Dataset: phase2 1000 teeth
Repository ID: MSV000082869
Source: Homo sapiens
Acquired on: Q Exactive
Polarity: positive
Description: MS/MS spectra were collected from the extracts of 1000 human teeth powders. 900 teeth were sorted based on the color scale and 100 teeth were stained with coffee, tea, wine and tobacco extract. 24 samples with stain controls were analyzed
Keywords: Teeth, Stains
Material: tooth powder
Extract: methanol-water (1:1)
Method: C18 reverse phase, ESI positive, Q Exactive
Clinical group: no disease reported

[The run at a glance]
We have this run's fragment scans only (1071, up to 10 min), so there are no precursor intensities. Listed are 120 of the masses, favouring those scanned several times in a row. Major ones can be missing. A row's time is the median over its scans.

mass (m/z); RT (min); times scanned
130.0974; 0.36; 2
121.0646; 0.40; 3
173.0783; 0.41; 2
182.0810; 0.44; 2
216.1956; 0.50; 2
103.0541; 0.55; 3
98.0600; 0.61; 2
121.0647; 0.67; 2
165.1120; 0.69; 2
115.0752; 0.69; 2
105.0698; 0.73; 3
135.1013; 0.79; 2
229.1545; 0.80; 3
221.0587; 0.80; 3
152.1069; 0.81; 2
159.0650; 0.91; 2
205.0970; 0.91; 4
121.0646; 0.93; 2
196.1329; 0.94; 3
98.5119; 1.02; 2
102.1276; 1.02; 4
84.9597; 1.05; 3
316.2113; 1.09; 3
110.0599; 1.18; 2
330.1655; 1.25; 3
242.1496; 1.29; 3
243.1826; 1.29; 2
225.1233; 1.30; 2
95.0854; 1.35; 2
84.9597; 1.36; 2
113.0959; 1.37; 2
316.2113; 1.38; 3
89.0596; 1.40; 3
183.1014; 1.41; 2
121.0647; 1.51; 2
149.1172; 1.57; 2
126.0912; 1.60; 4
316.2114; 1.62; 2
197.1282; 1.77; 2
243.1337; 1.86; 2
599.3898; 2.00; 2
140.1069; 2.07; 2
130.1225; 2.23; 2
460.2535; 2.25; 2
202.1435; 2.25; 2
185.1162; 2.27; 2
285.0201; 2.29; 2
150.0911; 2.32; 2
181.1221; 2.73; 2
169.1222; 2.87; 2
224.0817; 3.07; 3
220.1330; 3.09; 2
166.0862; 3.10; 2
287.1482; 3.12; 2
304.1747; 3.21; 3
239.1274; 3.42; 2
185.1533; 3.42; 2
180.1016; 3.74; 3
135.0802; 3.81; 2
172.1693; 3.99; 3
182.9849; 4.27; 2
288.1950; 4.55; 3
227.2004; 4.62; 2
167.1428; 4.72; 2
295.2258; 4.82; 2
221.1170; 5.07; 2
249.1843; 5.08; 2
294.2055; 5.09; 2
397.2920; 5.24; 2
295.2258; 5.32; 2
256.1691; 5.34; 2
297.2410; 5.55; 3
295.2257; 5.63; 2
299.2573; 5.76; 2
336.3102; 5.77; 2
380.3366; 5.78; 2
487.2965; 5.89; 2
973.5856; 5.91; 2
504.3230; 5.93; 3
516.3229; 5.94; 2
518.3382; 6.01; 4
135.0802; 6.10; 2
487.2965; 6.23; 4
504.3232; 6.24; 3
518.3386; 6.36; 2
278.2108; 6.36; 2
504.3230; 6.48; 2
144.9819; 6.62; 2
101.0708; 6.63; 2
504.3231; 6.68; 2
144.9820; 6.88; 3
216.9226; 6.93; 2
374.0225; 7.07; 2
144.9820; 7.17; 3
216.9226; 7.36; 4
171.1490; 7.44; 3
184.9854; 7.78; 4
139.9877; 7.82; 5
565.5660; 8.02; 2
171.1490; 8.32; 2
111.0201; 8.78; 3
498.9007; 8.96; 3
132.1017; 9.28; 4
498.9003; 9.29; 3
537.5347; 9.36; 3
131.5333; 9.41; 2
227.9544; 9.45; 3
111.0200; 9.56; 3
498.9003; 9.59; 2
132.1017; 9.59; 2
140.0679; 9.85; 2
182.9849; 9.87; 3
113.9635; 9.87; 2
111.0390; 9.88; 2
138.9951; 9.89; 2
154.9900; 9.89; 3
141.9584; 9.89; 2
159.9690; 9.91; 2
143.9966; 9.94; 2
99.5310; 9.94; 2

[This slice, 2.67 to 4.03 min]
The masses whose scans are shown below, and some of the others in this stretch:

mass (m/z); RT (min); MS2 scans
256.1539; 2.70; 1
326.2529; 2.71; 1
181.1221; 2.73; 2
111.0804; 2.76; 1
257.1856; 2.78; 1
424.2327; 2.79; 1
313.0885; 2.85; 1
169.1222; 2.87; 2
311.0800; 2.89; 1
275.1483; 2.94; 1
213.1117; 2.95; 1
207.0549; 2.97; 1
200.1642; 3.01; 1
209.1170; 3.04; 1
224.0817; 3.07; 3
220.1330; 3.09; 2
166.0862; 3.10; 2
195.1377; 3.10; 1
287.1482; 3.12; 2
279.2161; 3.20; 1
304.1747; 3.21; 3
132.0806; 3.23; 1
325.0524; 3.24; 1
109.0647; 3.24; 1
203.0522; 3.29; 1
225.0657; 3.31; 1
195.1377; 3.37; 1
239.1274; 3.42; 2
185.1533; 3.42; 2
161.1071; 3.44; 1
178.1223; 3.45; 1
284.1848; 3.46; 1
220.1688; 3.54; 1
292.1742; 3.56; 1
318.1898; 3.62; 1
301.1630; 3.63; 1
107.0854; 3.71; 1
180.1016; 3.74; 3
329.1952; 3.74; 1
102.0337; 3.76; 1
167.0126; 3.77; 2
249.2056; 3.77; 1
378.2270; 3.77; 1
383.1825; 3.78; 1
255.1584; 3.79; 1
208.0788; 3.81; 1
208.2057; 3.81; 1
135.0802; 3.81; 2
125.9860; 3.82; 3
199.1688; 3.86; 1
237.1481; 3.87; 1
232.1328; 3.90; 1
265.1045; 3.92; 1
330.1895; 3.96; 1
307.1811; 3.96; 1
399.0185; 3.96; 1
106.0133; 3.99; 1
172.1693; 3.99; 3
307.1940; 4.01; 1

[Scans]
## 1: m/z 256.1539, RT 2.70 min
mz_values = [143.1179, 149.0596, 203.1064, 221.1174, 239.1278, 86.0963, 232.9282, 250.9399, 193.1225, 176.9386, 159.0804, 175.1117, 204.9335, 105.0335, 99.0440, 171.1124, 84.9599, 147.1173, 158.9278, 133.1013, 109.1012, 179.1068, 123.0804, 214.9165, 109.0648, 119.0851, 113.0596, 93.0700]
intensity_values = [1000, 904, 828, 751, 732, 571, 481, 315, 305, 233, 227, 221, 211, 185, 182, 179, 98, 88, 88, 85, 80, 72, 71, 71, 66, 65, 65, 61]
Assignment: Ion formula probably C13H22NO4+. A better scan would help confirm this. Confidence 0.69.
Fragment ions:
  m/z 86.0963 C5H12N+
  m/z 93.0700 C7H9+
  m/z 99.0440 C5H7O2+
  m/z 105.0335 C7H5O+
  m/z 109.0648 C7H9O+
  m/z 109.1012 C8H13+
  m/z 113.0596 C6H9O2+
  m/z 119.0851 C9H11+
  m/z 123.0804 C8H11O+
  m/z 133.1013 C10H13+
  m/z 147.1173 C11H15+
  m/z 159.0804 C11H11O+
  m/z 175.1117 C12H15O+
  m/z 179.1068 C11H15O2+
  m/z 193.1225 C12H17O2+
  m/z 203.1064 C13H15O2+
  m/z 221.1174 C13H17O3+
  m/z 239.1278 C13H19O4+

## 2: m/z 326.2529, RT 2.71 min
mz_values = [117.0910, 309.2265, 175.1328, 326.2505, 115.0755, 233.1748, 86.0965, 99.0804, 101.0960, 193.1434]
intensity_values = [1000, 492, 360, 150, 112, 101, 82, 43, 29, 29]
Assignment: Tentatively PPG (5), CC(O)COC(C)COC(C)COC(C)COC(C)CO or a related isomer (C15H32O6, [M+NH4]+). Confidence 0.57.
Fragment ions:
  m/z 99.0804 C6H11O+
  m/z 115.0755 C6H11O2+
  m/z 117.0910 C6H13O2+
  m/z 175.1328 C9H19O3+
  m/z 233.1748 C12H25O4+
  m/z 309.2265 C15H33O6+
  m/z 326.2505 C15H36NO6+ (precursor)
Chance of each structure for C15H32O6 [M+NH4]+:
  PPG (5), CC(O)COC(C)COC(C)COC(C)COC(C)CO (33%)
  OCCCOCCCOCCCOCCCOCCCO (22%)
  CC(O)COCC(C)OCC(C)OCC(C)OCC(C)O (in silico) (6%)
  CC(O)COC(C)COCC(C)OCC(C)OCC(C)O (4%)
  CC(O)COCC(C)OC(C)COCC(C)OC(C)CO (3%)
  other (32%)

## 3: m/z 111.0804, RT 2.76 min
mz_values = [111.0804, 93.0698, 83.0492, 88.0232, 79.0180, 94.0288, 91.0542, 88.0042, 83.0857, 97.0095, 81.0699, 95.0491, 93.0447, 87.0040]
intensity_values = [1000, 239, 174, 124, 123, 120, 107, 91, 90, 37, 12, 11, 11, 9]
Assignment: Likely formula C7H10O ([M+H]+, ion C7H11O+).

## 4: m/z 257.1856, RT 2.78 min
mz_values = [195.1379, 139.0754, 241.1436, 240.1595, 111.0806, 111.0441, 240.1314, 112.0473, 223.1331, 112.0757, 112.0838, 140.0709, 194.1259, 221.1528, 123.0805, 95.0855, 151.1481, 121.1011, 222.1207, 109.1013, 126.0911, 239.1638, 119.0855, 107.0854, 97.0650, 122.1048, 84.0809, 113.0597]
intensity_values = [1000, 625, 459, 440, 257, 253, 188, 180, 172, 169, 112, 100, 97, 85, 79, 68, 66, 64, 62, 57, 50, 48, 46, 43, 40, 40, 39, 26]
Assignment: Likely formula C13H21NO3 ([M+NH4]+, ion C13H25N2O3+). Confidence 0.79.
Fragment ions:
  m/z 95.0855 C7H11+
  m/z 97.0650 C6H9O+
  m/z 107.0854 C8H11+
  m/z 109.1013 C8H13+
  m/z 111.0441 C6H7O2+
  m/z 111.0806 C7H11O+
  m/z 112.0757 C6H10NO+
  m/z 119.0855 C9H11+
  m/z 121.1011 C9H13+
  m/z 123.0805 C8H11O+
  m/z 126.0911 C7H12NO+
  m/z 139.0754 C8H11O2+
  m/z 140.0709 C7H10NO2+
  m/z 151.1481 C11H19+
  m/z 195.1379 C12H19O2+
  m/z 240.1595 C13H22NO3+

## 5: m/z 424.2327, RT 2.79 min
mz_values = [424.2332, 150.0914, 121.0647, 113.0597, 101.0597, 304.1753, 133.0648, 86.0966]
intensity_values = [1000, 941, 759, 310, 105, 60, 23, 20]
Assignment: Formula candidates: C22H34NO7+, score 0.88. If C22H34NO7+: fragments: 304.1753 C14H26NO6+, 150.0914 C9H12NO+, 121.0647 C8H9O+, 113.0597 C6H9O2+, 101.0597 C5H9O2+. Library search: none.

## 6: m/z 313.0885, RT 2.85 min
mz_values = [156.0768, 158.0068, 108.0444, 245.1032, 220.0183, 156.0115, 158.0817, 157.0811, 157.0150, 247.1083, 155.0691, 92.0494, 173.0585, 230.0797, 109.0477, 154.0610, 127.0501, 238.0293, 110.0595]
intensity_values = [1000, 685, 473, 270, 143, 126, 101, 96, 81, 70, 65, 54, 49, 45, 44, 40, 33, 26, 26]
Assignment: Ion formula probably C12H18NaO8+. A better scan would help confirm this.

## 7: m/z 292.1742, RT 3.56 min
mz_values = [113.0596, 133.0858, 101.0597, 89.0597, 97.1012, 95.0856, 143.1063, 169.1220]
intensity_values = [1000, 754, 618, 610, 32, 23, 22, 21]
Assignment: Ion formula probably C13H26NO6+. Confidence 0.76.
Fragment ions:
  m/z 89.0597 C4H9O2+
  m/z 101.0597 C5H9O2+
  m/z 113.0596 C6H9O2+
  m/z 133.0858 C6H13O3+

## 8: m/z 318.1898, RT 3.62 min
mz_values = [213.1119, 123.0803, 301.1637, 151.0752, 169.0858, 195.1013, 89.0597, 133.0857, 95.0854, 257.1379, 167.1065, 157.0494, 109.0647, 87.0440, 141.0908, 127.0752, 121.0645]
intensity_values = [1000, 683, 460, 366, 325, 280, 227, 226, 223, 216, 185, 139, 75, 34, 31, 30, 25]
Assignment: Likely formula C15H24O6 ([M+NH4]+, ion C15H28NO6+). Confidence 0.86.
Fragment ions:
  m/z 89.0597 C4H9O2+
  m/z 95.0854 C7H11+
  m/z 109.0647 C7H9O+
  m/z 123.0803 C8H11O+
  m/z 133.0857 C6H13O3+
  m/z 151.0752 C9H11O2+
  m/z 157.0494 C7H9O4+
  m/z 167.1065 C10H15O2+
  m/z 169.0858 C9H13O3+
  m/z 213.1119 C11H17O4+
  m/z 257.1379 C13H21O5+
  m/z 301.1637 C15H25O6+

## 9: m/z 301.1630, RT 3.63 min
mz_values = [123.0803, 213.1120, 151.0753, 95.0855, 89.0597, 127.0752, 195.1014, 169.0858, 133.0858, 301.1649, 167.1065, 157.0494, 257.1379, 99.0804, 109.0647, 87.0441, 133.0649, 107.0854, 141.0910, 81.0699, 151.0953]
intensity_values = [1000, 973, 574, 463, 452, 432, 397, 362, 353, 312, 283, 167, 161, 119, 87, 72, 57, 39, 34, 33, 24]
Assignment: Elutes with scan 8, and together they fit one molecule, C15H24O6, as [M+NH4]+ there and [M+H]+ here. From this scan alone: Fragments with one fitting formula: 169.0858 C9H13O3+, 167.1065 C10H15O2+, 157.0494 C7H9O4+, 151.0753 C9H11O2+, 133.0858 C6H13O3+, 127.0752 C7H11O2+, 123.0803 C8H11O+, 109.0647 C7H9O+, 99.0804 C6H11O+, 95.0855 C7H11+, 89.0597 C4H9O2+, 87.0441 C4H7O2+. No confident formula. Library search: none.

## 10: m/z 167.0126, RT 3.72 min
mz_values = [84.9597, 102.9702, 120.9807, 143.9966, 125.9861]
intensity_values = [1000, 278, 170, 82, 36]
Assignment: Reads as inorganic or metal-containing ion. Confidence 0.80.

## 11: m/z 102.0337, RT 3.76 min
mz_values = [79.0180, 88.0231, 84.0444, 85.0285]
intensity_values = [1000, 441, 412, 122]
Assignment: The ion is C7H4N+. This ion alone may not settle the call.

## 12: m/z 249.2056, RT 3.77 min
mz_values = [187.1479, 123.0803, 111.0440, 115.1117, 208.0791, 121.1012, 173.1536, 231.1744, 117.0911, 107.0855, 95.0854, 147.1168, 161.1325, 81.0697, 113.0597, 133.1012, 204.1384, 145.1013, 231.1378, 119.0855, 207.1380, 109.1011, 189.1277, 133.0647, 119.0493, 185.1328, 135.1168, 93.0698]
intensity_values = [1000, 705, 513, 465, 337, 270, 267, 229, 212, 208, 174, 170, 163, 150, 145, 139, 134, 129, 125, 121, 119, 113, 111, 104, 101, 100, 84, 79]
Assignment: Ion formula probably C13H29O4+. Confidence 0.57.
Fragment ions:
  m/z 81.0697 C6H9+
  m/z 93.0698 C7H9+
  m/z 95.0854 C7H11+
  m/z 107.0855 C8H11+
  m/z 109.1011 C8H13+
  m/z 113.0597 C6H9O2+
  m/z 115.1117 C7H15O+
  m/z 117.0911 C6H13O2+
  m/z 119.0855 C9H11+
  m/z 121.1012 C9H13+
  m/z 123.0803 C8H11O+
  m/z 133.1012 C10H13+
  m/z 135.1168 C10H15+
  m/z 147.1168 C11H15+
  m/z 161.1325 C12H17+
  m/z 173.1536 C10H21O2+

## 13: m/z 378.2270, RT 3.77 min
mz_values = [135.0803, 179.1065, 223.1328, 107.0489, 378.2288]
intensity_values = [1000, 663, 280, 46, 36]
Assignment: Likely CC(C)(c1ccc(OCCO)cc1)c1ccc(OCCOCCO)cc1 (C21H28O5, [M+NH4]+). Confidence 0.81.
Fragment ions:
  m/z 107.0489 C7H7O+
  m/z 135.0803 C9H11O+
  m/z 179.1065 C11H15O2+ (piece *C(C)(C)c1ccc(OCCO)cc1)
  m/z 223.1328 C13H19O3+ (piece *C(C)(C)c1ccc(OCCOCCO)cc1)
  m/z 378.2288 C21H32NO5+ (precursor)
Chance of each structure for C21H28O5 [M+NH4]+:
  CC(C)(c1ccc(OCCO)cc1)c1ccc(OCCOCCO)cc1 (81%)
  other (19%)

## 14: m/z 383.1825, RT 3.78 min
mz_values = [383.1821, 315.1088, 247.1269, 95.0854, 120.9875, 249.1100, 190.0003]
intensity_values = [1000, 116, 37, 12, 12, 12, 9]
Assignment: Appears at about the same time as scan 13, and together they fit one molecule, C21H28O5, as [M+NH4]+ there and [M+Na]+ here. That would make the ion C21H28NaO5+.

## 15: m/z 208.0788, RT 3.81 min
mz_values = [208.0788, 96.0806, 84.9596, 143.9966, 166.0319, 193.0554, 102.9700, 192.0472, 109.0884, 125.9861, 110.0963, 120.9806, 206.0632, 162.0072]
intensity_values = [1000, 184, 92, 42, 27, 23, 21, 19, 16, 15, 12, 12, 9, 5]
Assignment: Losses from the precursor: C3H6 to 166.0319. Fragments with one fitting formula: 110.0963 C7H12N+, 96.0806 C6H10N+. No confident formula. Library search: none.

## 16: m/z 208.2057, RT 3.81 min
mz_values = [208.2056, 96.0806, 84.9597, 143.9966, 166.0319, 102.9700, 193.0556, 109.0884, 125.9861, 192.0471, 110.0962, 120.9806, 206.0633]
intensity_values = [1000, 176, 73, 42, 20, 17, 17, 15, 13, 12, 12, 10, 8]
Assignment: Fragments with one fitting formula: 110.0962 C7H12N+, 96.0806 C6H10N+. No confident formula. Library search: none.

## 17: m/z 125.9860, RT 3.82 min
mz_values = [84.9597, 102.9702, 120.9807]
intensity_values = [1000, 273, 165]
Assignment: Probably not a sample metabolite as such: calcium adduct ion, CaC3H4NO2+. Confidence 0.65.

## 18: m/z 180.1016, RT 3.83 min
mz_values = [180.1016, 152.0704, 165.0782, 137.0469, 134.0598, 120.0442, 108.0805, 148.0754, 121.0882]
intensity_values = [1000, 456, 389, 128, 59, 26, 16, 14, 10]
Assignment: [M+H]+ of C10H13NO2; best candidate, uncertain: ethyl 4-(methylamino)benzoate, CCOC(=O)c1ccc(NC)cc1. Confidence 0.61. Likely class: Benzene and substituted derivatives.
Fragment ions:
  m/z 120.0442 C7H6NO+
  m/z 134.0598 C8H8NO+
  m/z 137.0469 C7H7NO2+•
  m/z 152.0704 C8H10NO2+
  m/z 165.0782 C9H11NO2+•
  m/z 180.1016 C10H14NO2+ (precursor)
Chance of each structure for C10H13NO2 [M+H]+:
  ethyl 4-(methylamino)benzoate, CCOC(=O)c1ccc(NC)cc1 (61%)
  methyl 4-(dimethylamino)benzoate, COC(=O)c1ccc(N(C)C)cc1 (4%)
  other (35%)

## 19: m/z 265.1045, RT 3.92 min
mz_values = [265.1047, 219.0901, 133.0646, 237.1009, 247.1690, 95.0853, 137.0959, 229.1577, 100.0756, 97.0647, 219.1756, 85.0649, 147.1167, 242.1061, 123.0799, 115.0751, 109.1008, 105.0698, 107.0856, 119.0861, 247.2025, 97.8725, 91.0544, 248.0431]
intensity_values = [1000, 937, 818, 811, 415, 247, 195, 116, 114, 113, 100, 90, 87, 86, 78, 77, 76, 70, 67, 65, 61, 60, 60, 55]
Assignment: The ion is C12H18NaO5+. This ion alone may not settle the call.

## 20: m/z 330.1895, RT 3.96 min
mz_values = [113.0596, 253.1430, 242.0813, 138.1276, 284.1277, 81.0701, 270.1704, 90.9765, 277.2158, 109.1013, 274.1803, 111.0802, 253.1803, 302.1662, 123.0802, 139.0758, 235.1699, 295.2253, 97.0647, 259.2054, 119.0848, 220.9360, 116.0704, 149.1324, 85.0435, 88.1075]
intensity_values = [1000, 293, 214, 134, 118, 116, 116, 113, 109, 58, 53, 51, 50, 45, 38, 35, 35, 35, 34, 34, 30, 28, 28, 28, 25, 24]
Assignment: Fragments with one fitting formula: 138.1276 C9H16N+, 113.0596 C6H9O2+, 111.0802 C7H11O+, 109.1013 C8H13+, 81.0701 C6H9+. No confident formula. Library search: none.

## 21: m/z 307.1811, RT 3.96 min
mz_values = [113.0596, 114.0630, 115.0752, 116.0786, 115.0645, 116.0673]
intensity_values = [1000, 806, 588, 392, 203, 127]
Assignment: No confident formula. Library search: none.

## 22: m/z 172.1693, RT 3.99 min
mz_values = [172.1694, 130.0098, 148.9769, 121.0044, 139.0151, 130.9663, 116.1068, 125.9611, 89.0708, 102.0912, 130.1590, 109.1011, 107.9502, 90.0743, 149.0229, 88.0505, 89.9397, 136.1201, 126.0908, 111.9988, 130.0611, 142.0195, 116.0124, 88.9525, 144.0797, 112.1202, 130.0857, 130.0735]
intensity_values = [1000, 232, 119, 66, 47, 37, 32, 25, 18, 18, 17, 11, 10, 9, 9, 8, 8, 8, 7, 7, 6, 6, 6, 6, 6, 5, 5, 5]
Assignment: Ion formula probably C10H22NO+.

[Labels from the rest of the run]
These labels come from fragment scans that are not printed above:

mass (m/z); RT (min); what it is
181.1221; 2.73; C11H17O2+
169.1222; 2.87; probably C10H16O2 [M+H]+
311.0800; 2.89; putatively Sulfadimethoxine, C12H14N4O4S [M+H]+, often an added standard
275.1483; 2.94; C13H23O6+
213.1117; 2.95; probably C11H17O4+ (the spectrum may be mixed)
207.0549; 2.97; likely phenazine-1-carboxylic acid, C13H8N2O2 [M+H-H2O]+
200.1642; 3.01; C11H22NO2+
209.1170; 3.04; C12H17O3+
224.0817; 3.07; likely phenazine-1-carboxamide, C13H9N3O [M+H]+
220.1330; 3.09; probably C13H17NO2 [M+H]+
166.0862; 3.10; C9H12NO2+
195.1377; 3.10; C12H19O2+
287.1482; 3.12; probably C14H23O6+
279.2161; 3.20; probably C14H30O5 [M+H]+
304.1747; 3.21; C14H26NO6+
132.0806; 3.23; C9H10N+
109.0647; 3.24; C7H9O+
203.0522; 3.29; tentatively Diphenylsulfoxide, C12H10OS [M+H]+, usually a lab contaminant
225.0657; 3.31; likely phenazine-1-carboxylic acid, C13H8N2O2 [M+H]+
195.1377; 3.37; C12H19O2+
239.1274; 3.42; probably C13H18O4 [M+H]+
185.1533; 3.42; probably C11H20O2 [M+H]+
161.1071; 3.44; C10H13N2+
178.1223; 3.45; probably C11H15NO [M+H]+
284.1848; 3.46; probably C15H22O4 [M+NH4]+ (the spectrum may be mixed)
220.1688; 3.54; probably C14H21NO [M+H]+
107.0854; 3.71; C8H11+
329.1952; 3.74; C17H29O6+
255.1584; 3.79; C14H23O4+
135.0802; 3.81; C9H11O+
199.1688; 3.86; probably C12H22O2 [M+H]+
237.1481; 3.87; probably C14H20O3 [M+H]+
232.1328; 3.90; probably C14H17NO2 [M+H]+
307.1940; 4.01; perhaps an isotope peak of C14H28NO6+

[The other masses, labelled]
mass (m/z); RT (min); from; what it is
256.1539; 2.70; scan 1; tentatively C13H22NO4+
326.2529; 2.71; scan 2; tentatively PPG (5) or an isomer, C15H32O6 [M+NH4]+, usually a lab contaminant
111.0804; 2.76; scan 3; probably C7H10O [M+H]+
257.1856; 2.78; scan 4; probably C13H21NO3 [M+NH4]+
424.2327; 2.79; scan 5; unassigned
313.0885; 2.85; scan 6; tentatively C12H18NaO8+
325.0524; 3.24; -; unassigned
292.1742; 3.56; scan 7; tentatively C13H26NO6+
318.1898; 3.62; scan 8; probably C15H24O6 [M+NH4]+
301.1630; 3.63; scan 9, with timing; probably [M+H]+ of the molecule that gives 318.1898 (C15H24O6)
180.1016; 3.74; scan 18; tentatively ethyl 4-(methylamino)benzoate, C10H13NO2 [M+H]+
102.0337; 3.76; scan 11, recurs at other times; probably C7H4N+ (perhaps background, or a peak's tail)
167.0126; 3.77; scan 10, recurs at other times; probably an inorganic or metal-containing ion (perhaps background, or a peak's tail)
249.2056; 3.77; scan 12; tentatively C13H29O4+
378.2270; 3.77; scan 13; likely CC(C)(c1ccc(OCCO)cc1)c1ccc(OCCOCCO)cc1, C21H28O5 [M+NH4]+, usually a lab contaminant
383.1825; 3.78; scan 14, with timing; probably [M+Na]+ of the molecule that gives 378.2270 (likely CC(C)(c1ccc(OCCO)cc1)c1ccc(OCCOCCO)cc1), usually a lab contaminant
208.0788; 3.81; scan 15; unassigned
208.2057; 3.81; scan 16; unassigned
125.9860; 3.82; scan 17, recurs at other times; probably a calcium adduct ion (perhaps background, or a peak's tail)
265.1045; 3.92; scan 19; probably C12H18NaO5+
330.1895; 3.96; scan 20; unassigned
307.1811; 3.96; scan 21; unassigned
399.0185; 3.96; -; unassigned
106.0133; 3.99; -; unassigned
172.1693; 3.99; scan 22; tentatively C10H22NO+

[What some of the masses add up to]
- At 3.62 min, 2 masses probably come from one molecule, C15H24O6: 318.1898 [M+NH4]+ and 301.1630 [M+H]+.
- At 3.77 min, 2 masses probably come from one molecule, likely CC(C)(c1ccc(OCCO)cc1)c1ccc(OCCOCCO)cc1 (C21H28O5), usually a lab contaminant: 378.2270 [M+NH4]+ and 383.1825 [M+Na]+.